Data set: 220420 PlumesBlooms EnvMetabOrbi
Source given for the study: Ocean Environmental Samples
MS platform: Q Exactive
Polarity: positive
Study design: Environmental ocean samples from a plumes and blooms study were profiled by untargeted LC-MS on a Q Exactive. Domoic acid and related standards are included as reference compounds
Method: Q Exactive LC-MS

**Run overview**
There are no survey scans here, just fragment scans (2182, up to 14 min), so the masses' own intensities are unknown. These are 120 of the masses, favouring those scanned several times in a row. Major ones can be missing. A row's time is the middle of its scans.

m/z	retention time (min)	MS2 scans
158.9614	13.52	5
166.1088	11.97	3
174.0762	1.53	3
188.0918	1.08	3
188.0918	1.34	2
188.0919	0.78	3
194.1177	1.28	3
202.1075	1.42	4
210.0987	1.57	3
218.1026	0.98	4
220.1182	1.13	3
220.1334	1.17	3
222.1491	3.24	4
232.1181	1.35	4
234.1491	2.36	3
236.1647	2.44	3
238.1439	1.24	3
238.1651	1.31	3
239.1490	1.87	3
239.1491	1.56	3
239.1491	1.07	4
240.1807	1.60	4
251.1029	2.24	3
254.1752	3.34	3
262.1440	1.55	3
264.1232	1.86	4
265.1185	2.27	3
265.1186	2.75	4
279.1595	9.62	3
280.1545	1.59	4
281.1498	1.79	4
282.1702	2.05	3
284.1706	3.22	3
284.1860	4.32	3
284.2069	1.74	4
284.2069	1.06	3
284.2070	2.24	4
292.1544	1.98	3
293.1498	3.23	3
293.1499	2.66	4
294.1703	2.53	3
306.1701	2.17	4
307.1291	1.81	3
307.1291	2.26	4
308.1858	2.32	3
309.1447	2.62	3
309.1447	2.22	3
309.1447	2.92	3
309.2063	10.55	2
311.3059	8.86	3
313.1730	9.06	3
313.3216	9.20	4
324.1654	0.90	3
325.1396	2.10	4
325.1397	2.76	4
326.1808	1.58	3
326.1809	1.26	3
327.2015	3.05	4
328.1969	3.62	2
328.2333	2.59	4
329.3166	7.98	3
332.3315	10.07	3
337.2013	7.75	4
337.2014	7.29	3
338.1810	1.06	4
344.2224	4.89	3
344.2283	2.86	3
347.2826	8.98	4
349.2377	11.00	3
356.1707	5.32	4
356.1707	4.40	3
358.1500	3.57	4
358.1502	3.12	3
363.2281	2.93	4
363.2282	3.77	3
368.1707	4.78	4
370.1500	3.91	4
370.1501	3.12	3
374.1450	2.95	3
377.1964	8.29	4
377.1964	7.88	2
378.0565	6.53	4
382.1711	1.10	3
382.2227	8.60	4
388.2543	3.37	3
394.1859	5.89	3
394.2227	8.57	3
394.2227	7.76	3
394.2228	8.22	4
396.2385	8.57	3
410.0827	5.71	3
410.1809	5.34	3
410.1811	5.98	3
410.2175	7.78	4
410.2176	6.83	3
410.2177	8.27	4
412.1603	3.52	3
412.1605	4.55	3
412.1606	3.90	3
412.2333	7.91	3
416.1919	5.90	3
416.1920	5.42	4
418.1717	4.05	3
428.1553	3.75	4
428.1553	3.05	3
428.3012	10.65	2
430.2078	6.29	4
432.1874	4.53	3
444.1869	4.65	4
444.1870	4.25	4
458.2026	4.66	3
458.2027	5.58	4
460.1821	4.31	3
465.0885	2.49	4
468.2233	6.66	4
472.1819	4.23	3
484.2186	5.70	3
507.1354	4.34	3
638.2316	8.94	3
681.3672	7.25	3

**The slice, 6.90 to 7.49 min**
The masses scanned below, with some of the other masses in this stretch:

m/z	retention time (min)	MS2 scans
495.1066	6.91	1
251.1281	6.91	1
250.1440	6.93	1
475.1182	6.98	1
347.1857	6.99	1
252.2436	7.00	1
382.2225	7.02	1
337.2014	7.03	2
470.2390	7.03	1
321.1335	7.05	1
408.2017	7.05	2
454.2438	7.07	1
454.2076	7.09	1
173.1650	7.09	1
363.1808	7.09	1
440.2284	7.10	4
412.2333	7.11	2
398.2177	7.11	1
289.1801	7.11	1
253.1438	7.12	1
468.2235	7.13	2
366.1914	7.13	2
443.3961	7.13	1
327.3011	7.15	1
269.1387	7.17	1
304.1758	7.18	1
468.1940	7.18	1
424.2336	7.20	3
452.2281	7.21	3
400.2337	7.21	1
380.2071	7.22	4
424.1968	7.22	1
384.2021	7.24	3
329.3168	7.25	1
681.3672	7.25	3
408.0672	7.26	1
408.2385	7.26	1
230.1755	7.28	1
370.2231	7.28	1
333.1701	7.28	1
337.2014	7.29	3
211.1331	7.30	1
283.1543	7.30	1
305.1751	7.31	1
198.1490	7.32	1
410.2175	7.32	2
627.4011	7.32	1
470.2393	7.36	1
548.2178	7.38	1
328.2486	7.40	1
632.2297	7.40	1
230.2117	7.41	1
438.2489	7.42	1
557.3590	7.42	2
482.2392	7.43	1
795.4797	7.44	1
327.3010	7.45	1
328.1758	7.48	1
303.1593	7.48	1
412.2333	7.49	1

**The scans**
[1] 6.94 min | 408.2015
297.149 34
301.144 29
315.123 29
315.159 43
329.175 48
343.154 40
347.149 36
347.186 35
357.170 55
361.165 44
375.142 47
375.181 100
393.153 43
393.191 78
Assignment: Likely metal adduct ion.

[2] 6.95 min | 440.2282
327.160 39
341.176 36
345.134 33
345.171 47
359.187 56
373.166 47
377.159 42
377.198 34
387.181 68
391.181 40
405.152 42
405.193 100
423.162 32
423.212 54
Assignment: Ion C22H34NO8+, likely [M+NH4]+ of C22H30O8; structure open.
Annotated peaks:
- 327.160 C20H23O4+
- 341.176 C21H25O4+
- 345.134 C19H21O6+
- 345.171 C20H25O5+
- 359.187 C21H27O5+
- 373.166 C21H25O6+
- 377.159 C20H25O7+
- 387.181 C22H27O6+ (2 H2O + NH3 lost)
- 405.193 C22H29O7+ (H2O + NH3 lost)

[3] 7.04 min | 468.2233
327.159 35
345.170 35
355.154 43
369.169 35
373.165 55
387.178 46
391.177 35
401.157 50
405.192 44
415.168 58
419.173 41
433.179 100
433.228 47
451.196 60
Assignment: Ion C23H34NO9+, likely [M+NH4]+ of C23H30O9; structure open.
Annotated peaks:
- 327.159 C20H23O4+
- 345.170 C20H25O5+
- 355.154 C21H23O5+
- 373.165 C21H25O6+
- 391.177 C21H27O7+ (C2H7NO2 lost)
- 405.192 C22H29O7+ (CH5NO2 lost)
- 451.196 C23H31O9+ (NH3 lost)

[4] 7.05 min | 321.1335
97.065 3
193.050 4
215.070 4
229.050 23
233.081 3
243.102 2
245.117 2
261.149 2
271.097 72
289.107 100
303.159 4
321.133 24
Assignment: Composition C17H21O6+; not identified further.
Annotated peaks:
- 215.070 C13H11O3+
- 271.097 C16H15O4+
- 289.107 C16H17O5+ (CH4O lost)
- 321.133 C17H21O6+ (precursor)

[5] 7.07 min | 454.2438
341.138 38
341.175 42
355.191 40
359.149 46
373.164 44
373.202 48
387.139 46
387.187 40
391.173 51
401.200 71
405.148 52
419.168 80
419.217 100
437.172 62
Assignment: Ion C23H36NO8+, likely [M+NH4]+ of C23H32O8; structure open.

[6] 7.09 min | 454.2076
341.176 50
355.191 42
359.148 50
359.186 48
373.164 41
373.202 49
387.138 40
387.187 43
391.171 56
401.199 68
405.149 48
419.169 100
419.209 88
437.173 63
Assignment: Ion C22H32NO9+, likely [M+NH4]+ of C22H28O9; structure open.
Annotated peaks:
- 341.176 C21H25O4+
- 359.148 C20H23O6+
- 359.186 C21H27O5+ (CH5NO4 lost)
- 373.164 C21H25O6+

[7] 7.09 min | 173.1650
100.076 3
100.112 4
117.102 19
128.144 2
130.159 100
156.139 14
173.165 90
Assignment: Ion C9H21N2O+, likely [M+H]+ of C9H20N2O; structure open. Likely class: Organic carbonic acids and derivatives.
Annotated peaks:
- 100.112 C6H14N+ (C3H7NO lost)
- 117.102 C5H13N2O+ (C4H8 lost)
- 130.159 C8H20N+ (HNCO lost)
- 156.139 C9H18NO+ (NH3 lost)
- 173.165 C9H21N2O+ (precursor)
Chance of each structure for C9H20N2O [M+H]+:
- 1,1-dibutylurea, CCCCN(CCCC)C(N)=O, p=46%
- not listed, p=54%

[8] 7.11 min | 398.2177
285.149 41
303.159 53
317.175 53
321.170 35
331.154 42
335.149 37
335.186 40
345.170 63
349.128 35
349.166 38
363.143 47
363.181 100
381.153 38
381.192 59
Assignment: Ion C20H32NO7+, likely [M+NH4]+ of C20H28O7; structure open.
Annotated peaks:
- 285.149 C18H21O3+
- 303.159 C18H23O4+
- 317.175 C19H25O4+
- 321.170 C18H25O5+ (C2H7NO2 lost)
- 331.154 C19H23O5+
- 335.149 C18H23O6+
- 335.186 C19H27O5+ (CH5NO2 lost)
- 345.170 C20H25O5+ (2 H2O + NH3 lost)
- 349.166 C19H25O6+
- 363.181 C20H27O6+ (H2O + NH3 lost)
- 381.192 C20H29O7+ (NH3 lost)

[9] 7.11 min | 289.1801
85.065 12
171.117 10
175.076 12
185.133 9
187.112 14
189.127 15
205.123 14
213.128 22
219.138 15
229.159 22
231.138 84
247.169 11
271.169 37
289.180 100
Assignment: Composition C18H25O3+; not identified further.
Annotated peaks:
- 85.065 C5H9O+
- 171.117 C13H15+
- 175.076 C11H11O2+
- 185.133 C14H17+
- 187.112 C13H15O+
- 189.127 C13H17O+
- 205.123 C13H17O2+ (C5H8O lost)
- 213.128 C15H17O+ (C3H8O2 lost)
- 219.138 C14H19O2+ (C4H6O lost)
- 229.159 C16H21O+ (C2H4O2 lost)
- 231.138 C15H19O2+ (C3H6O lost)
- 247.169 C16H23O2+ (C2H2O lost)
- 271.169 C18H23O2+ (H2O lost)
- 289.180 C18H25O3+ (precursor)

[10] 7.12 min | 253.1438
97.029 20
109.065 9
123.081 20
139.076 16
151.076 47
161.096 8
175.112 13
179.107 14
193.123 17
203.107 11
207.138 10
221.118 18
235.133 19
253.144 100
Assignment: Ion C14H21O4+, likely [M+H]+ of C14H20O4; structure open.
Annotated peaks:
- 97.029 C5H5O2+
- 109.065 C7H9O+
- 123.081 C8H11O+
- 139.076 C8H11O2+
- 151.076 C9H11O2+
- 161.096 C11H13O+ (C3H8O3 lost)
- 175.112 C12H15O+ (C2H6O3 lost)
- 179.107 C11H15O2+ (C3H6O2 lost)
- 193.123 C12H17O2+ (C2H4O2 lost)
- 203.107 C13H15O2+
- 207.138 C13H19O2+ (CH2O2 lost)
- 221.118 C13H17O3+ (CH4O lost)
- 235.133 C14H19O3+ (H2O lost)
- 253.144 C14H21O4+ (precursor)

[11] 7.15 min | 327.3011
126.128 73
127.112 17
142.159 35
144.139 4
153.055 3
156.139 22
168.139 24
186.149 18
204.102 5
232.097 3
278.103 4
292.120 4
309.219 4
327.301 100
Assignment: Ion C19H39N2O2+, likely [M+H]+ of C19H38N2O2; structure open.
Annotated peaks:
- 126.128 C8H16N+
- 127.112 C8H15O+
- 142.159 C9H20N+
- 144.139 C8H18NO+
- 156.139 C9H18NO+
- 168.139 C10H18NO+
- 186.149 C10H20NO2+
- 327.301 C19H39N2O2+ (precursor)

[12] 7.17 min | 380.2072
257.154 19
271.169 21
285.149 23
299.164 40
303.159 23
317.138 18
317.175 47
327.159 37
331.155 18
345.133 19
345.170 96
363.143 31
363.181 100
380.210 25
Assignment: Ion C20H30NO6+, likely [M+NH4]+ of C20H26O6; structure open.
Annotated peaks:
- 257.154 C17H21O2+
- 271.169 C18H23O2+
- 285.149 C18H21O3+
- 299.164 C19H23O3+
- 303.159 C18H23O4+ (C2H7NO2 lost)
- 317.138 C18H21O5+
- 317.175 C19H25O4+ (CH5NO2 lost)
- 327.159 C20H23O4+ (2 H2O + NH3 lost)
- 331.155 C19H23O5+
- 345.170 C20H25O5+ (H2O + NH3 lost)
- 363.181 C20H27O6+ (NH3 lost)
- 380.210 C20H30NO6+ (precursor)

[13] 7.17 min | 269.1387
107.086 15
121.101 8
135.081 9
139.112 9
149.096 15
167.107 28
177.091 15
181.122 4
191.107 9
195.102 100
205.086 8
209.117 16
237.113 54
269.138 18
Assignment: Composition C14H21O5+; not identified further.
Annotated peaks:
- 107.086 C8H11+
- 121.101 C9H13+
- 135.081 C9H11O+
- 139.112 C9H15O+
- 149.096 C10H13O+
- 167.107 C10H15O2+
- 177.091 C11H13O2+ (C3H8O3 lost)
- 181.122 C11H17O2+ (C3H4O3 lost)
- 191.107 C12H15O2+ (C2H6O3 lost)
- 195.102 C11H15O3+ (C3H6O2 lost)
- 205.086 C12H13O3+
- 209.117 C12H17O3+ (C2H4O2 lost)
- 237.113 C13H17O4+ (CH4O lost)
- 269.138 C14H21O5+ (precursor)

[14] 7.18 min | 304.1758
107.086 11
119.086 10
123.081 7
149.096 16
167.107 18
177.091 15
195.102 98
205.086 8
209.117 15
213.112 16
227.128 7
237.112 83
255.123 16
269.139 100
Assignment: Composition C14H26NO6+; not identified further.
Annotated peaks:
- 107.086 C8H11+
- 119.086 C9H11+
- 123.081 C8H11O+
- 149.096 C10H13O+
- 167.107 C10H15O2+
- 177.091 C11H13O2+
- 195.102 C11H15O3+
- 205.086 C12H13O3+
- 209.117 C12H17O3+
- 213.112 C11H17O4+ (C3H9NO2 lost)
- 227.128 C12H19O4+ (C2H7NO2 lost)
- 237.112 C13H17O4+
- 255.123 C13H19O5+
- 269.139 C14H21O5+ (H2O + NH3 lost)

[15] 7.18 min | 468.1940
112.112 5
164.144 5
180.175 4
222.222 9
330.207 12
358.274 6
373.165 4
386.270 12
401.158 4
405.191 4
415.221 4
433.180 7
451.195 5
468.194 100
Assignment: Fragments with one fitting formula: 164.144 C11H18N+, 112.112 C7H14N+. No formula scored well. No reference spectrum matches.

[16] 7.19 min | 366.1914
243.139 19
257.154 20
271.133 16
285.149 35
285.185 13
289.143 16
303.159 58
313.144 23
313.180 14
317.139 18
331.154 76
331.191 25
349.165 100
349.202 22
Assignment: Ion C19H28NO6+, likely [M+NH4]+ of C19H24O6; structure open.
Annotated peaks:
- 243.139 C16H19O2+
- 257.154 C17H21O2+
- 271.133 C17H19O3+
- 285.149 C18H21O3+
- 289.143 C17H21O4+ (C2H7NO2 lost)
- 303.159 C18H23O4+ (CH5NO2 lost)
- 313.144 C19H21O4+ (2 H2O + NH3 lost)
- 317.139 C18H21O5+
- 331.154 C19H23O5+ (H2O + NH3 lost)
- 349.165 C19H25O6+ (NH3 lost)

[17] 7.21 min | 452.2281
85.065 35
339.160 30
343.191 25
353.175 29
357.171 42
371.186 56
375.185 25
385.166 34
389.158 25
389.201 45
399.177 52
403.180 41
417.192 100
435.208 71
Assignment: Ion C23H34NO8+, likely [M+NH4]+ of C23H30O8; structure open.
Annotated peaks:
- 85.065 C5H9O+
- 339.160 C21H23O4+
- 343.191 C21H27O4+
- 353.175 C22H25O4+
- 357.171 C21H25O5+
- 371.186 C22H27O5+
- 385.166 C22H25O6+
- 417.192 C23H29O7+ (H2O + NH3 lost)

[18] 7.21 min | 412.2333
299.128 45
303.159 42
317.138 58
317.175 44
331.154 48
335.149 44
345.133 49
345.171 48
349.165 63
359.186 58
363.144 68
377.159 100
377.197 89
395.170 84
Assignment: Ion C21H34NO7+, likely [M+NH4]+ of C21H30O7; structure open.
Annotated peaks:
- 299.128 C18H19O4+
- 303.159 C18H23O4+
- 317.138 C18H21O5+
- 317.175 C19H25O4+
- 331.154 C19H23O5+
- 335.149 C18H23O6+
- 345.171 C20H25O5+
- 349.165 C19H25O6+
- 359.186 C21H27O5+ (2 H2O + NH3 lost)
- 377.197 C21H29O6+ (H2O + NH3 lost)

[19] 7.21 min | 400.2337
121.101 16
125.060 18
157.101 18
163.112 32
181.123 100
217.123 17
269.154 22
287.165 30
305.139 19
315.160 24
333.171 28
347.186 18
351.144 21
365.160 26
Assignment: Ion C20H34NO7+, likely [M+NH4]+ of C20H30O7; structure open.
Annotated peaks:
- 121.101 C9H13+
- 125.060 C7H9O2+
- 157.101 C12H13+
- 163.112 C11H15O+
- 181.123 C11H17O2+
- 217.123 C14H17O2+
- 269.154 C18H21O2+
- 287.165 C18H23O3+
- 305.139 C17H21O5+
- 315.160 C19H23O4+
- 333.171 C19H25O5+
- 347.186 C20H27O5+ (2 H2O + NH3 lost)

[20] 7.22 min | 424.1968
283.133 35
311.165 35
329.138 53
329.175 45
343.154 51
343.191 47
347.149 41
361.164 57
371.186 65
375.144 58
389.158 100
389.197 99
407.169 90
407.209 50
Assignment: Ion C21H30NO8+, likely [M+NH4]+ of C21H26O8; structure open.
Annotated peaks:
- 283.133 C18H19O3+
- 311.165 C20H23O3+
- 329.138 C19H21O5+
- 329.175 C20H25O4+ (CH5NO4 lost)
- 343.154 C20H23O5+
- 347.149 C19H23O6+ (C2H7NO2 lost)
- 361.164 C20H25O6+ (CH5NO2 lost)
- 375.144 C20H23O7+

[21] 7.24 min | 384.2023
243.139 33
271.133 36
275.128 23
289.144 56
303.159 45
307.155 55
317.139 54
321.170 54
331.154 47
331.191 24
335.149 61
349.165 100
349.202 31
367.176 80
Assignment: Ion C19H30NO7+, likely [M+NH4]+ of C19H26O7; structure open.
Annotated peaks:
- 243.139 C16H19O2+
- 271.133 C17H19O3+
- 275.128 C16H19O4+
- 289.144 C17H21O4+
- 303.159 C18H23O4+
- 307.155 C17H23O5+ (C2H7NO2 lost)
- 317.139 C18H21O5+
- 321.170 C18H25O5+ (CH5NO2 lost)
- 331.154 C19H23O5+ (2 H2O + NH3 lost)
- 335.149 C18H23O6+
- 349.165 C19H25O6+ (H2O + NH3 lost)
- 367.176 C19H27O7+ (NH3 lost)

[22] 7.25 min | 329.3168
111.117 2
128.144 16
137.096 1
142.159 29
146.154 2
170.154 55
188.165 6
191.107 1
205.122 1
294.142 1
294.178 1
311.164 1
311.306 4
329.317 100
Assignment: Ion C19H41N2O2+, likely [M+H]+ of C19H40N2O2; structure open.
Annotated peaks:
- 128.144 C8H18N+
- 142.159 C9H20N+
- 170.154 C10H20NO+
- 188.165 C10H22NO2+
- 311.306 C19H39N2O+ (H2O lost)
- 329.317 C19H41N2O2+ (precursor)

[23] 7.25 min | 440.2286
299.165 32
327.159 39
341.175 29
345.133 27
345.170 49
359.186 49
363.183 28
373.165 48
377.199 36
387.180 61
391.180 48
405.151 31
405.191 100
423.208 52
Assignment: Ion C22H34NO8+, likely [M+NH4]+ of C22H30O8; structure open.
Annotated peaks:
- 299.165 C19H23O3+
- 327.159 C20H23O4+
- 341.175 C21H25O4+
- 345.133 C19H21O6+
- 345.170 C20H25O5+
- 359.186 C21H27O5+
- 373.165 C21H25O6+
- 387.180 C22H27O6+ (2 H2O + NH3 lost)
- 405.191 C22H29O7+ (H2O + NH3 lost)

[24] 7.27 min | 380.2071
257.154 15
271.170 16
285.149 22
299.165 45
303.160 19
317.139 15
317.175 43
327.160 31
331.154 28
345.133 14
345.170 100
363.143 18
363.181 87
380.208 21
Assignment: Ion C20H30NO6+, likely [M+NH4]+ of C20H26O6; structure open.
Annotated peaks:
- 257.154 C17H21O2+
- 271.170 C18H23O2+
- 285.149 C18H21O3+
- 299.165 C19H23O3+
- 303.160 C18H23O4+ (C2H7NO2 lost)
- 317.139 C18H21O5+
- 317.175 C19H25O4+ (CH5NO2 lost)
- 327.160 C20H23O4+ (2 H2O + NH3 lost)
- 331.154 C19H23O5+
- 345.170 C20H25O5+ (H2O + NH3 lost)
- 363.181 C20H27O6+ (NH3 lost)
- 380.208 C20H30NO6+ (precursor)

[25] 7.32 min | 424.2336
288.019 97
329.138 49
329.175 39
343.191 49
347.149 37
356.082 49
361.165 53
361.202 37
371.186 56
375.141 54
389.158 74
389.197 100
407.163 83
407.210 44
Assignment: Composition C22H34NO7+; not identified further.
Annotated peaks:
- 329.138 C19H21O5+
- 329.175 C20H25O4+
- 343.191 C21H27O4+
- 347.149 C19H23O6+
- 361.165 C20H25O6+
- 361.202 C21H29O5+ (CH5NO2 lost)
- 371.186 C22H27O5+ (2 H2O + NH3 lost)
- 389.197 C22H29O6+ (H2O + NH3 lost)

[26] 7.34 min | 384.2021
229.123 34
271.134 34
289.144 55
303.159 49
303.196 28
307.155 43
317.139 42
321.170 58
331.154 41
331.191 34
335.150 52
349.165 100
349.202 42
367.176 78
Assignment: Ion C19H30NO7+, likely [M+NH4]+ of C19H26O7; structure open.
Annotated peaks:
- 271.134 C17H19O3+
- 289.144 C17H21O4+
- 303.159 C18H23O4+
- 307.155 C17H23O5+ (C2H7NO2 lost)
- 317.139 C18H21O5+
- 321.170 C18H25O5+ (CH5NO2 lost)
- 331.154 C19H23O5+ (2 H2O + NH3 lost)
- 335.150 C18H23O6+
- 349.165 C19H25O6+ (H2O + NH3 lost)
- 367.176 C19H27O7+ (NH3 lost)

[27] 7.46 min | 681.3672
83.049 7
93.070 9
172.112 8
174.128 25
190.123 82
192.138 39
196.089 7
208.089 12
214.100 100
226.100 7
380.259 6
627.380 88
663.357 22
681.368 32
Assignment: Losses from the precursor: H2O to 663.357. Fragments with one fitting formula: 174.128 C12H16N+, 172.112 C12H14N+, 93.070 C7H9+, 83.049 C5H7O+. Tentative formulas, best first: C39H54ClN2O6+ 0.09. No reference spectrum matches.

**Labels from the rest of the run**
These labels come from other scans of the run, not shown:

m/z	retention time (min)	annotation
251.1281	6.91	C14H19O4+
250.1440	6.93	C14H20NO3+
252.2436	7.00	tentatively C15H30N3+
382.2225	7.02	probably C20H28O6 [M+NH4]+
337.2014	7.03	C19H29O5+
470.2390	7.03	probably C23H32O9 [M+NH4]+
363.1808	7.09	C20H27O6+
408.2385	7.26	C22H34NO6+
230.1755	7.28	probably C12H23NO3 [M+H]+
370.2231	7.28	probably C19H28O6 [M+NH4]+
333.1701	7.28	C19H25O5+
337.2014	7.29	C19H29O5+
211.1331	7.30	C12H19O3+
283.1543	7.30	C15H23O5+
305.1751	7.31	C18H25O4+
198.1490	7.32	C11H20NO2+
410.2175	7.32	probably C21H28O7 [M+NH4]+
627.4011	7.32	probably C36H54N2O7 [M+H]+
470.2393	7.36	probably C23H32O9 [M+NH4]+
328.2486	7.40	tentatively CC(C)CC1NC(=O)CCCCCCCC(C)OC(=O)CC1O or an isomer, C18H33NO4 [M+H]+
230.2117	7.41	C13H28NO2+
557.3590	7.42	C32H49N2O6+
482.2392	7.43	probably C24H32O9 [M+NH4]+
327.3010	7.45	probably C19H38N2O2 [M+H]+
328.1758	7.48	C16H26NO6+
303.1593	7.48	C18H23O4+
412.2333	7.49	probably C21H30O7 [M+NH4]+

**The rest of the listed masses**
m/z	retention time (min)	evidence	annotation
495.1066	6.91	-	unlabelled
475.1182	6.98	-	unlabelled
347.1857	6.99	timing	probably [M+H-H2O]+ of the molecule that gives 382.2225 (C20H28O6)
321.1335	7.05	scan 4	C17H21O6+
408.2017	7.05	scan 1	probably a metal adduct ion
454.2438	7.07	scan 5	probably C23H32O8 [M+NH4]+
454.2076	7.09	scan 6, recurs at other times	probably C22H28O9 [M+NH4]+ (perhaps background, or a peak's tail)
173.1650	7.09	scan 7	probably C9H20N2O [M+H]+
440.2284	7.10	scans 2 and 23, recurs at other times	probably C22H30O8 [M+NH4]+ (perhaps background, or a peak's tail)
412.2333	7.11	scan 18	probably C21H30O7 [M+NH4]+
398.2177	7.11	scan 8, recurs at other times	probably C20H28O7 [M+NH4]+ (perhaps background, or a peak's tail)
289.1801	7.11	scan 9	C18H25O3+
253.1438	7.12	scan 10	probably C14H20O4 [M+H]+
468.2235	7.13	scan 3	probably C23H30O9 [M+NH4]+
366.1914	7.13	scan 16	probably C19H24O6 [M+NH4]+
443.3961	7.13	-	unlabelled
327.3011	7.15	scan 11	probably C19H38N2O2 [M+H]+
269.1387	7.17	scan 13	C14H21O5+
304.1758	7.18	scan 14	C14H26NO6+
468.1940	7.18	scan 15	unlabelled
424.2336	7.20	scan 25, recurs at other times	C22H34NO7+ (perhaps background, or a peak's tail)
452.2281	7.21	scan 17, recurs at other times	probably C23H30O8 [M+NH4]+ (perhaps background, or a peak's tail)
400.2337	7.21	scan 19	probably C20H30O7 [M+NH4]+
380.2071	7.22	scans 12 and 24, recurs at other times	probably C20H26O6 [M+NH4]+ (perhaps background, or a peak's tail)
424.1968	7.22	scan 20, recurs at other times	probably C21H26O8 [M+NH4]+ (perhaps background, or a peak's tail)
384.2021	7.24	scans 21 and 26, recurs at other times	probably C19H26O7 [M+NH4]+ (perhaps background, or a peak's tail)
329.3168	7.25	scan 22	probably C19H40N2O2 [M+H]+
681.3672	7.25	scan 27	unlabelled
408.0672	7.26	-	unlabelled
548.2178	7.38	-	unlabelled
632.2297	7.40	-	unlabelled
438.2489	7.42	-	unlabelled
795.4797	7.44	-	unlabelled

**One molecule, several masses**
- At 7.02 min, 2 masses probably come from one molecule, C20H28O6: 382.2225 [M+NH4]+ and 347.1857 [M+H-H2O]+.